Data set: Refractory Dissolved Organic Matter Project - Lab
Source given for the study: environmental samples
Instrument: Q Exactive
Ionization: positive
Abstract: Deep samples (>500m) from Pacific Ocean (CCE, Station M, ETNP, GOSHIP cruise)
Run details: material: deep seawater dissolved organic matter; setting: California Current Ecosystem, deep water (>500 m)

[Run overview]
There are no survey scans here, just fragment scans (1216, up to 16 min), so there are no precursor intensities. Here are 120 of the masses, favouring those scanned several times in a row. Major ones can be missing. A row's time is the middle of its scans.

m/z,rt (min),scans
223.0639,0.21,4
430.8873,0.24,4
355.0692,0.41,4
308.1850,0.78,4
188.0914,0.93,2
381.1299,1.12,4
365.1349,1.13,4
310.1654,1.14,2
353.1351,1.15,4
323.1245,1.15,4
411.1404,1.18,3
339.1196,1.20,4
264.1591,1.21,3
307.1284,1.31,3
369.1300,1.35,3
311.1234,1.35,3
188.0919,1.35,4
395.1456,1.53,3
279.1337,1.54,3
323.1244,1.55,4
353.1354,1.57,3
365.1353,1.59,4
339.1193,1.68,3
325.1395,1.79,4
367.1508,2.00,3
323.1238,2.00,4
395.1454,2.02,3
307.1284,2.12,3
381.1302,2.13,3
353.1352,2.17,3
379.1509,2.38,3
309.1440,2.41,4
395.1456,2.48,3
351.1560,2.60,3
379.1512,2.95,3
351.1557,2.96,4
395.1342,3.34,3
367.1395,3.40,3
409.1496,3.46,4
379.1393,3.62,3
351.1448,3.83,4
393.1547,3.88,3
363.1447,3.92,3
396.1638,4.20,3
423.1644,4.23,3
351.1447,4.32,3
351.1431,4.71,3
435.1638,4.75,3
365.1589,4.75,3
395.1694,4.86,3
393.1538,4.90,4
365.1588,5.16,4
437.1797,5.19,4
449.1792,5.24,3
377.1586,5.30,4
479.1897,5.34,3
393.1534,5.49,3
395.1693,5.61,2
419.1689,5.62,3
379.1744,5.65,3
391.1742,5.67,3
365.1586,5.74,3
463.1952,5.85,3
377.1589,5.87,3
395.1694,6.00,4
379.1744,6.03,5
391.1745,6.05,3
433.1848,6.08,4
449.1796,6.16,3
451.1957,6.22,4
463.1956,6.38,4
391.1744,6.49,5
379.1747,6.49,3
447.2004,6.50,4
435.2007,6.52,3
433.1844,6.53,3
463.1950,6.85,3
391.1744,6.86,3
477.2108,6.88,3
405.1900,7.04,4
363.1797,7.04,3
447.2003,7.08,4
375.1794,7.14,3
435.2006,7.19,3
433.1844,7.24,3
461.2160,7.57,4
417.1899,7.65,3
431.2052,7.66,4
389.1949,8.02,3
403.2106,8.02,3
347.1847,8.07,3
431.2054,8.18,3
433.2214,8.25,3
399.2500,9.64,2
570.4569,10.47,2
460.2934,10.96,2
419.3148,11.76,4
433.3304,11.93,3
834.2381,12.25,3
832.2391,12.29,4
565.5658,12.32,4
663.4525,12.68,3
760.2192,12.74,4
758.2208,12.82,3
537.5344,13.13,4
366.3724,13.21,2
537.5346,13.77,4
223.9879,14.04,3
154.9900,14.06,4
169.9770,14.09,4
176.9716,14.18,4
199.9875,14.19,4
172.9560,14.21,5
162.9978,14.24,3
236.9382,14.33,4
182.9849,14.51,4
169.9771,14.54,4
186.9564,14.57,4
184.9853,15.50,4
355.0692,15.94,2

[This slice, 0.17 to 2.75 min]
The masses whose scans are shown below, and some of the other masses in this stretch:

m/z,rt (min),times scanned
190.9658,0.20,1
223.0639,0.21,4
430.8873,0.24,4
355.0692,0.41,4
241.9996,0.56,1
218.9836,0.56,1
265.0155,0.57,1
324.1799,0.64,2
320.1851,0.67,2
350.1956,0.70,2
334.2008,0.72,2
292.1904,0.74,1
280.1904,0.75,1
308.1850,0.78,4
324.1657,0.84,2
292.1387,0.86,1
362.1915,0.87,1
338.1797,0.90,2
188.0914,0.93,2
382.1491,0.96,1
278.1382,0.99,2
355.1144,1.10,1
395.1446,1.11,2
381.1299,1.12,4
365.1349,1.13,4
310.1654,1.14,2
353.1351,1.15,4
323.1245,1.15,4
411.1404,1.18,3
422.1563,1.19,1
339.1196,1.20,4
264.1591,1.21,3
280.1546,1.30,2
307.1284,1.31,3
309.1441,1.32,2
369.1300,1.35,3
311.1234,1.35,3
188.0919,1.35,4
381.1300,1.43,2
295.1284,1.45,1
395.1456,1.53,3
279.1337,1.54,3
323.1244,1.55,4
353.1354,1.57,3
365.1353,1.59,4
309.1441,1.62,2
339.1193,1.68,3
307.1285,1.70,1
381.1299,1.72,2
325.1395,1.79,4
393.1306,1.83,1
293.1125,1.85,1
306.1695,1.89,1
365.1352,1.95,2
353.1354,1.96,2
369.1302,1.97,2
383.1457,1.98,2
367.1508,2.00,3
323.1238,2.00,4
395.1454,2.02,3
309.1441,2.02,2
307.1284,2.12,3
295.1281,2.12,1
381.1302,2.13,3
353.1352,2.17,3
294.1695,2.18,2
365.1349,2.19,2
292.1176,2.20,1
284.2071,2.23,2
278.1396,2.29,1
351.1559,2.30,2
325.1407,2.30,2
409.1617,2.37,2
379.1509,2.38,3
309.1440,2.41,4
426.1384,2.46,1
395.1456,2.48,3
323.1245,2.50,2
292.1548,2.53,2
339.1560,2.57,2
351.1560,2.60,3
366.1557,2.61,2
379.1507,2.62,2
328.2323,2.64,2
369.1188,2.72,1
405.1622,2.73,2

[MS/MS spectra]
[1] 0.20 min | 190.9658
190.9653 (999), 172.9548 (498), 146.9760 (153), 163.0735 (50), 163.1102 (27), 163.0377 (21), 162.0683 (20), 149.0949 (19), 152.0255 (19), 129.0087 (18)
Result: C7H5Cl2O2+; most likely C7H4Cl2O2 as [M+H]+. No structure assigned. Estimated probability 0.95. Likely class: Benzene and substituted derivatives.
Ranked candidates for C7H4Cl2O2 [M+H]+:
0.21 2,4-Dichlorobenzoic acid, O=C(O)c1ccc(Cl)cc1Cl
0.10 2,6-dichlorobenzoic acid, O=C(O)c1c(Cl)cccc1Cl
0.09 2,5-dichlorobenzoic acid, O=C(O)c1cc(Cl)ccc1Cl
0.05 3,4-dichlorobenzoic acid, O=C(O)c1ccc(Cl)c(Cl)c1
0.05 2,3-dichlorobenzoic acid, O=C(O)c1cccc(Cl)c1Cl
0.50 other
Peak formulas, by exact mass:
146.9760: C6H5Cl2+
172.9548: C7H3Cl2O+
190.9653: C7H5Cl2O2+ (precursor)

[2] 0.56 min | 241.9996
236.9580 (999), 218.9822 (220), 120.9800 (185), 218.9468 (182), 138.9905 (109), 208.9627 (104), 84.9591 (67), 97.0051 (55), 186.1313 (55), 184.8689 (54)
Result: Reads as inorganic or metal-containing ion. Estimated probability 0.80.

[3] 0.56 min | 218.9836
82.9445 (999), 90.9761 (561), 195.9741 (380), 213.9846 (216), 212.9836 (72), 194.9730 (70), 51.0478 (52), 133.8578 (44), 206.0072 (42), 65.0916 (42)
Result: Reads as inorganic or metal-containing ion. Estimated probability 0.80.

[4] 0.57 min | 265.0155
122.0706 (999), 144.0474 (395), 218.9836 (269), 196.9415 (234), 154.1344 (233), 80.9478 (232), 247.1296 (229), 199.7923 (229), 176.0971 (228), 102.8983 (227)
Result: Reads as inorganic or metal-containing ion. A better scan would help confirm this. Estimated probability 0.78.

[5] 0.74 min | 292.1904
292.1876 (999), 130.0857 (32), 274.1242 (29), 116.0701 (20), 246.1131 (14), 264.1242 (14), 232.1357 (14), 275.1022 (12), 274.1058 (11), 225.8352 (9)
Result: Small ions: 130.0857 C6H12NO2+, 116.0701 C5H10NO2+.

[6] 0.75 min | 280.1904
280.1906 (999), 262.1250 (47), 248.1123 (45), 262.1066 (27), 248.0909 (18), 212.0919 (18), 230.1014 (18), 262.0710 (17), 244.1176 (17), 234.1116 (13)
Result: Best ion formula, uncertain: C16H26NO3+. This spectrum alone may not be enough to confirm it.

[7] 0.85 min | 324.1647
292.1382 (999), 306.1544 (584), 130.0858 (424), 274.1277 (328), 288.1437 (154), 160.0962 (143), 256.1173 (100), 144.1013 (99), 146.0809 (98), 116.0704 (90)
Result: C13H26NO8+; most likely C13H25NO8 as [M+H]+. No structure assigned. Estimated probability 0.97. Likely class: Organooxygen compounds.
Peak formulas, by exact mass:
116.0704: C5H10NO2+
130.0858: C6H12NO2+
144.1013: C7H14NO2+
146.0809: C6H12NO3+
160.0962: C7H14NO3+
256.1173: C12H18NO5+
274.1277: C12H20NO6+
288.1437: C13H22NO6+
292.1382: C12H22NO7+
306.1544: C13H24NO7+

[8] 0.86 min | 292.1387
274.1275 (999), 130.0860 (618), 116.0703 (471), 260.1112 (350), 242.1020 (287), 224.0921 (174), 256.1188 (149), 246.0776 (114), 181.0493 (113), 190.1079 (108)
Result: Ion formula C12H22NO7+; adduct and structure open. Estimated probability 0.99.
Peak formulas, by exact mass:
116.0703: C5H10NO2+
130.0860: C6H12NO2+
181.0493: C9H9O4+
242.1020: C11H16NO5+
260.1112: C11H18NO6+
274.1275: C12H20NO6+

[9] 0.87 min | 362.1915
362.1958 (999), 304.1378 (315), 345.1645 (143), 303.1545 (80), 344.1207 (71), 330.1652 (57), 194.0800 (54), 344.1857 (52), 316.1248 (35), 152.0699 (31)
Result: Losses from the precursor: NH3 to 345.1645, CH4O to 330.1652. Candidate ion formulas, none certain: C15H28N3O7+ 0.90; C16H32N3O2S2+ 0.10. Assuming C15H28N3O7+: peaks explained: 345.1645 C15H25N2O7+, 330.1652 C14H24N3O6+, 304.1378 C13H22NO7+, 303.1545 C13H23N2O6+, 194.0800 C10H12NO3+, 152.0699 C8H10NO2+.

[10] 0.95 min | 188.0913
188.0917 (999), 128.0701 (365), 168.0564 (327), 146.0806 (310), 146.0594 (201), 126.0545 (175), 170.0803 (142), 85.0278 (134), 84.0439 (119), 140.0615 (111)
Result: Ion formula C8H14NO4+; adduct and structure open. Estimated probability 1.00.
Peak formulas, by exact mass:
84.0439: C4H6NO+
85.0278: C4H5O2+
126.0545: C6H8NO2+
128.0701: C6H10NO2+
146.0806: C6H12NO3+
170.0803: C8H12NO3+
188.0917: C8H14NO4+ (precursor)

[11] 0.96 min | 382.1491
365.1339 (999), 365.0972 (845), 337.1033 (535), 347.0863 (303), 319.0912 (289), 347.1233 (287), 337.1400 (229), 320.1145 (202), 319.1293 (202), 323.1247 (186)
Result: Reads as metal adduct ion. A better scan would help confirm this. Estimated probability 0.67.

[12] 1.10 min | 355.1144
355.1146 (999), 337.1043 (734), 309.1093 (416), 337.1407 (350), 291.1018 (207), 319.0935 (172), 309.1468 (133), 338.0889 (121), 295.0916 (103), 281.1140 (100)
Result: Losses from the precursor: 2 H2O to 319.0935, CH2O2 to 309.1093, C2H4O2 to 295.0916, C2H2O3 to 281.1140.

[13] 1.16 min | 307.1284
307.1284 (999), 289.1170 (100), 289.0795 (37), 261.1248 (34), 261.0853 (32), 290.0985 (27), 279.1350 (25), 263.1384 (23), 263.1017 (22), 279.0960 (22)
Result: Ion formula C15H19N2O5+; adduct and structure open. Estimated probability 0.99.
Peak formulas, by exact mass:
261.0853: C13H13N2O4+
263.1017: C13H15N2O4+
263.1384: C14H19N2O3+
279.0960: C13H15N2O5+
289.1170: C15H17N2O4+
307.1284: C15H19N2O5+ (precursor)

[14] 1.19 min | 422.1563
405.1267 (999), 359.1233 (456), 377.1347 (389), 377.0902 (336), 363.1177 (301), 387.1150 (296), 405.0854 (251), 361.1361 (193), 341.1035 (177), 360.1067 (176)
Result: Losses from the precursor: CH3NO to 377.1347.

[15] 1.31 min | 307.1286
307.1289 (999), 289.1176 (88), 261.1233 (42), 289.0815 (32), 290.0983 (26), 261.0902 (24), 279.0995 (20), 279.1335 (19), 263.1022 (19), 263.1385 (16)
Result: Ion formula C15H19N2O5+; adduct and structure open. Estimated probability 0.99.
Peak formulas, by exact mass:
261.1233: C14H17N2O3+
263.1022: C13H15N2O4+
263.1385: C14H19N2O3+
279.1335: C14H19N2O4+
289.1176: C15H17N2O4+
307.1289: C15H19N2O5+ (precursor)

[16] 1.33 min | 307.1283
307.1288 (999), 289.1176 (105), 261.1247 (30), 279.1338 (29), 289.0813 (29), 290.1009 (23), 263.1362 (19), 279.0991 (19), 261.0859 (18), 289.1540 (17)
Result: Ion formula C15H19N2O5+; adduct and structure open. Estimated probability 0.99.
Peak formulas, by exact mass:
261.0859: C13H13N2O4+
279.1338: C14H19N2O4+
289.1176: C15H17N2O4+
290.1009: C15H16NO5+
307.1288: C15H19N2O5+ (precursor)

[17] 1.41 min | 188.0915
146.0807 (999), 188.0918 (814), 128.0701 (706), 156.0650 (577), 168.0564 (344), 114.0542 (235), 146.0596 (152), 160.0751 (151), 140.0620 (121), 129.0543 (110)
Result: Ion formula C8H14NO4+; adduct and structure open. Estimated probability 1.00.
Peak formulas, by exact mass:
114.0542: C5H8NO2+
128.0701: C6H10NO2+
129.0543: C6H9O3+
146.0807: C6H12NO3+
156.0650: C7H10NO3+
188.0918: C8H14NO4+ (precursor)

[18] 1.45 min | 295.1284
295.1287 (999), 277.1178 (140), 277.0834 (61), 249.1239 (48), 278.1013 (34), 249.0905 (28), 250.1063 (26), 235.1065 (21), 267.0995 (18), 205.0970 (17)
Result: Ion formula C14H19N2O5+; adduct and structure open. Estimated probability 0.95.
Peak formulas, by exact mass:
205.0970: C11H13N2O2+
235.1065: C12H15N2O3+
250.1063: C13H16NO4+
277.1178: C14H17N2O4+
278.1013: C14H16NO5+
295.1287: C14H19N2O5+ (precursor)

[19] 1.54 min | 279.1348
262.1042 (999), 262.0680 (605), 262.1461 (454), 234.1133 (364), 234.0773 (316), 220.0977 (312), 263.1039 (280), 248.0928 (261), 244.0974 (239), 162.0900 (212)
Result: Losses from the precursor: CH5N to 248.0928, H2O + NH3 to 244.0974, CH3NO to 234.1133, C2H7N to 234.0773.

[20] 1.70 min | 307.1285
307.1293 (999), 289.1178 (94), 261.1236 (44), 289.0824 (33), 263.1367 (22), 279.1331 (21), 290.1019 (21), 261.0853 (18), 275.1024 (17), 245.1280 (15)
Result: Ion formula C15H19N2O5+; adduct and structure open. Estimated probability 0.99.
Peak formulas, by exact mass:
245.1280: C14H17N2O2+
261.0853: C13H13N2O4+
275.1024: C14H15N2O4+
279.1331: C14H19N2O4+
289.1178: C15H17N2O4+
290.1019: C15H16NO5+
307.1293: C15H19N2O5+ (precursor)

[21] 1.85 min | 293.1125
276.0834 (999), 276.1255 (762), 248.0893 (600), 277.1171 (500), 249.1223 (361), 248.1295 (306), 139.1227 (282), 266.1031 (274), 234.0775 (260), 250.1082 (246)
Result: Best ion formula, uncertain: C14H17N2O5+. A better scan would help confirm this.

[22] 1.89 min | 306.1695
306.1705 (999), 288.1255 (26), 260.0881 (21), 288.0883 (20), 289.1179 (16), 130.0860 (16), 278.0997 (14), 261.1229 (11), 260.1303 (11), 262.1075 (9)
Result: Best ion formula, uncertain: C17H24NO4+. A better scan would help confirm this.

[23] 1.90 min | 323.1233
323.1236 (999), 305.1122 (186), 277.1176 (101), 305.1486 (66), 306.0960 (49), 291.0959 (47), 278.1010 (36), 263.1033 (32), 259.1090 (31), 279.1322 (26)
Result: Ion formula C15H19N2O6+; adduct and structure open. Estimated probability 0.99.
Peak formulas, by exact mass:
277.1176: C14H17N2O4+
278.1010: C14H16NO5+
279.1322: C14H19N2O4+
291.0959: C14H15N2O5+
305.1122: C15H17N2O5+
306.0960: C15H16NO6+
323.1236: C15H19N2O6+ (precursor)

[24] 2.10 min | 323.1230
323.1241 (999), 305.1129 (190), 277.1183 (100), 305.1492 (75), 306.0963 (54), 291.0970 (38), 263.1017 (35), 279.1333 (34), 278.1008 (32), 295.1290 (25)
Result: Ion formula C15H19N2O6+; adduct and structure open. Estimated probability 0.99.
Peak formulas, by exact mass:
263.1017: C13H15N2O4+
278.1008: C14H16NO5+
279.1333: C14H19N2O4+
291.0970: C14H15N2O5+
305.1129: C15H17N2O5+
306.0963: C15H16NO6+
323.1241: C15H19N2O6+ (precursor)

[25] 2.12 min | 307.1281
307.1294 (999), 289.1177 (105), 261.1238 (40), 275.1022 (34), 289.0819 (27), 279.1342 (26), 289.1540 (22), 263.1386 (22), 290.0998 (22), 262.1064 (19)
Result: Ion formula C15H19N2O5+; adduct and structure open. Estimated probability 0.99.
Peak formulas, by exact mass:
262.1064: C14H16NO4+
263.1386: C14H19N2O3+
275.1022: C14H15N2O4+
289.1177: C15H17N2O4+
307.1294: C15H19N2O5+ (precursor)

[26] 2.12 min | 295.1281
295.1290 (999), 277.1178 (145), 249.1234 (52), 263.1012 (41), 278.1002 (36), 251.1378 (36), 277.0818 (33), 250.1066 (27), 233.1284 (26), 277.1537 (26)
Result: Ion formula C14H19N2O5+; adduct and structure open. Estimated probability 0.95.
Peak formulas, by exact mass:
233.1284: C13H17N2O2+
250.1066: C13H16NO4+
251.1378: C13H19N2O3+
263.1012: C13H15N2O4+
277.1178: C14H17N2O4+
278.1002: C14H16NO5+
295.1290: C14H19N2O5+ (precursor)

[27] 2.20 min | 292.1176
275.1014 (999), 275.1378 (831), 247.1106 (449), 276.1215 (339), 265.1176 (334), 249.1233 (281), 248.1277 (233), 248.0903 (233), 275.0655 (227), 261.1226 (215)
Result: Losses from the precursor: CO2 to 248.1277.

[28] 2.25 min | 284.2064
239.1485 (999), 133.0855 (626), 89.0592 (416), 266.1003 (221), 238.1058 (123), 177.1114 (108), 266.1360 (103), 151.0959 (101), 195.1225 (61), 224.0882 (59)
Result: C12H30NO6+; most likely C12H26O6 as [M+NH4]+. No structure assigned. Estimated probability 0.91. Likely class: Organooxygen compounds.
Ranked candidates for C12H26O6 [M+NH4]+:
0.41 3,6,9,12,15-Pentaoxaheptadecan-1-ol, CCOCCOCCOCCOCCOCCO
0.59 other
Peak formulas, by exact mass:
89.0592: C4H9O2+
133.0855: C6H13O3+
151.0959: C6H15O4+
195.1225: C8H19O5+
239.1485: C10H23O6+

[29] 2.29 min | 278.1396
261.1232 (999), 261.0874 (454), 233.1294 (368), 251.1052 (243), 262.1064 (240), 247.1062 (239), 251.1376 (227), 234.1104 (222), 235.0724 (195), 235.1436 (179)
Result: Probably not a sample metabolite as such: calcium adduct ion, CaC9H24N3O4+. Estimated probability 0.60.

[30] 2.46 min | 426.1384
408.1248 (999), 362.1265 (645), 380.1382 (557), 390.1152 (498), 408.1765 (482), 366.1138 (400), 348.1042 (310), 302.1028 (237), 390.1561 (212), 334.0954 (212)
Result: Losses from the precursor: 2 H2O to 390.1152.

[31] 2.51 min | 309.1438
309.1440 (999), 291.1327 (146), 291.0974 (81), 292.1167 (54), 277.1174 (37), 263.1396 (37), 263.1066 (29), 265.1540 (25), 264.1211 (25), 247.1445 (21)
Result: Ion formula C15H21N2O5+; adduct and structure open. Estimated probability 1.00.
Peak formulas, by exact mass:
264.1211: C14H18NO4+
265.1540: C14H21N2O3+
277.1174: C14H17N2O4+
291.1327: C15H19N2O4+
292.1167: C15H18NO5+
309.1440: C15H21N2O5+ (precursor)

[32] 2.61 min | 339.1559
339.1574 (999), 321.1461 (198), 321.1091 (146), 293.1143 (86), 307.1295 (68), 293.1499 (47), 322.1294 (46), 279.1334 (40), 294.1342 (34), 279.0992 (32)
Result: Losses from the precursor: NH3 to 322.1294, CH4O to 307.1295, CH2O2 to 293.1499, C2H6O to 293.1143.

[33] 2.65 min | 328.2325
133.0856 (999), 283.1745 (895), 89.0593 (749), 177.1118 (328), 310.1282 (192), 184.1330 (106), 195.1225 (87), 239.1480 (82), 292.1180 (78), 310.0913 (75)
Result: C14H34NO7+; most likely C14H30O7 as [M+NH4]+. No structure assigned. Estimated probability 0.94. Likely class: Organooxygen compounds.
Peak formulas, by exact mass:
89.0593: C4H9O2+
133.0856: C6H13O3+
177.1118: C8H17O4+
195.1225: C8H19O5+
239.1480: C10H23O6+
283.1745: C12H27O7+

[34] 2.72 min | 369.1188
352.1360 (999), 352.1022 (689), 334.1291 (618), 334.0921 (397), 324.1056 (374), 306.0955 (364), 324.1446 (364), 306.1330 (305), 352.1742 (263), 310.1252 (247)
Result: Not annotated.

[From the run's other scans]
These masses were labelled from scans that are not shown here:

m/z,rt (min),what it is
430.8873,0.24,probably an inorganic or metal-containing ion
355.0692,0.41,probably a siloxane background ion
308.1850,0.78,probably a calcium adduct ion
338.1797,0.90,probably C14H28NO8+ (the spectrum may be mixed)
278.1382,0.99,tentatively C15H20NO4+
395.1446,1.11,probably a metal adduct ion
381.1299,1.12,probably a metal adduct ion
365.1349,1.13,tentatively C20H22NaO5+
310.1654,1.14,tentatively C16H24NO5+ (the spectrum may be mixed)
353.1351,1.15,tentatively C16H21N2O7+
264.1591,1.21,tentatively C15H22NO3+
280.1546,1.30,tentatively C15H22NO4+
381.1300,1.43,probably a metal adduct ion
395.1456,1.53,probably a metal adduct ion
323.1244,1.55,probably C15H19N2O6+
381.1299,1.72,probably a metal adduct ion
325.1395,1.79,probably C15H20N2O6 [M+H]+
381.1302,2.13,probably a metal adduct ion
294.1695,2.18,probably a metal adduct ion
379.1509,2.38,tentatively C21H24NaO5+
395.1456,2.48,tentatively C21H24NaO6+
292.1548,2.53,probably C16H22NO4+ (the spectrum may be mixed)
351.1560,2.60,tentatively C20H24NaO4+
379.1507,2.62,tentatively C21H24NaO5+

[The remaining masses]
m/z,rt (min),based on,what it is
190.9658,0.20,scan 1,probably C7H4Cl2O2 [M+H]+
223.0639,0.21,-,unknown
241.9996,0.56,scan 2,probably an inorganic or metal-containing ion
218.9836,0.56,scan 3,probably an inorganic or metal-containing ion
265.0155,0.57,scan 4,probably an inorganic or metal-containing ion
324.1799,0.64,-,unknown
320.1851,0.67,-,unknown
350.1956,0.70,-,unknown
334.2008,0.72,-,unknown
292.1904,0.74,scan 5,unknown
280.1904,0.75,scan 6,tentatively C16H26NO3+
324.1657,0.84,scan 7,probably C13H25NO8 [M+H]+
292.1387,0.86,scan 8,C12H22NO7+
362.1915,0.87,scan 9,unknown
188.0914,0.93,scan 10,C8H14NO4+
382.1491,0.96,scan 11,probably a metal adduct ion
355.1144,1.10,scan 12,unknown
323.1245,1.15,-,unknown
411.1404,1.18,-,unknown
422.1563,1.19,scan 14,unknown
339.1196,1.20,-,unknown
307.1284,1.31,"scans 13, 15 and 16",C15H19N2O5+
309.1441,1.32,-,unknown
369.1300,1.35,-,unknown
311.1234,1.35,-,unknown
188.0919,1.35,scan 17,C8H14NO4+
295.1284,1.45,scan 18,C14H19N2O5+
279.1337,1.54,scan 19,unknown
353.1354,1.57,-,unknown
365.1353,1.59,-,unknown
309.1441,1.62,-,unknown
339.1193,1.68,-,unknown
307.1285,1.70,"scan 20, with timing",probably [M+H-H2O]+ of the molecule that gives 325.1395 (C15H20N2O6)
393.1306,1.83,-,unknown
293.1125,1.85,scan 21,tentatively C14H17N2O5+
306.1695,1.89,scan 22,tentatively C17H24NO4+
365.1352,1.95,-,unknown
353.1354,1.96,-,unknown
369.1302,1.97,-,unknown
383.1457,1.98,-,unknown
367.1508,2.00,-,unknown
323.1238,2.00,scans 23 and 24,C15H19N2O6+
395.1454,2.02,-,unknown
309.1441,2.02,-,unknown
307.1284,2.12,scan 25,C15H19N2O5+
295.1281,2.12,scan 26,C14H19N2O5+
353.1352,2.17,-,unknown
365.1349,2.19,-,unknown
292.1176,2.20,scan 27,unknown
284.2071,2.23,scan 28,probably C12H26O6 [M+NH4]+
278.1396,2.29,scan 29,probably a calcium adduct ion
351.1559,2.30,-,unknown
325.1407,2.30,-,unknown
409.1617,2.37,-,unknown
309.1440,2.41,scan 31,C15H21N2O5+
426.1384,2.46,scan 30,unknown
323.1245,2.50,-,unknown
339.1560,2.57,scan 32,unknown
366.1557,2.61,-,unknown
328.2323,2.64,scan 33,probably C14H30O7 [M+NH4]+
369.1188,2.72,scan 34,unknown
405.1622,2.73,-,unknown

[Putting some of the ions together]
- At 1.79 min, 2 masses probably come from one molecule, C15H20N2O6: 325.1395 [M+H]+ and 307.1285 [M+H-H2O]+.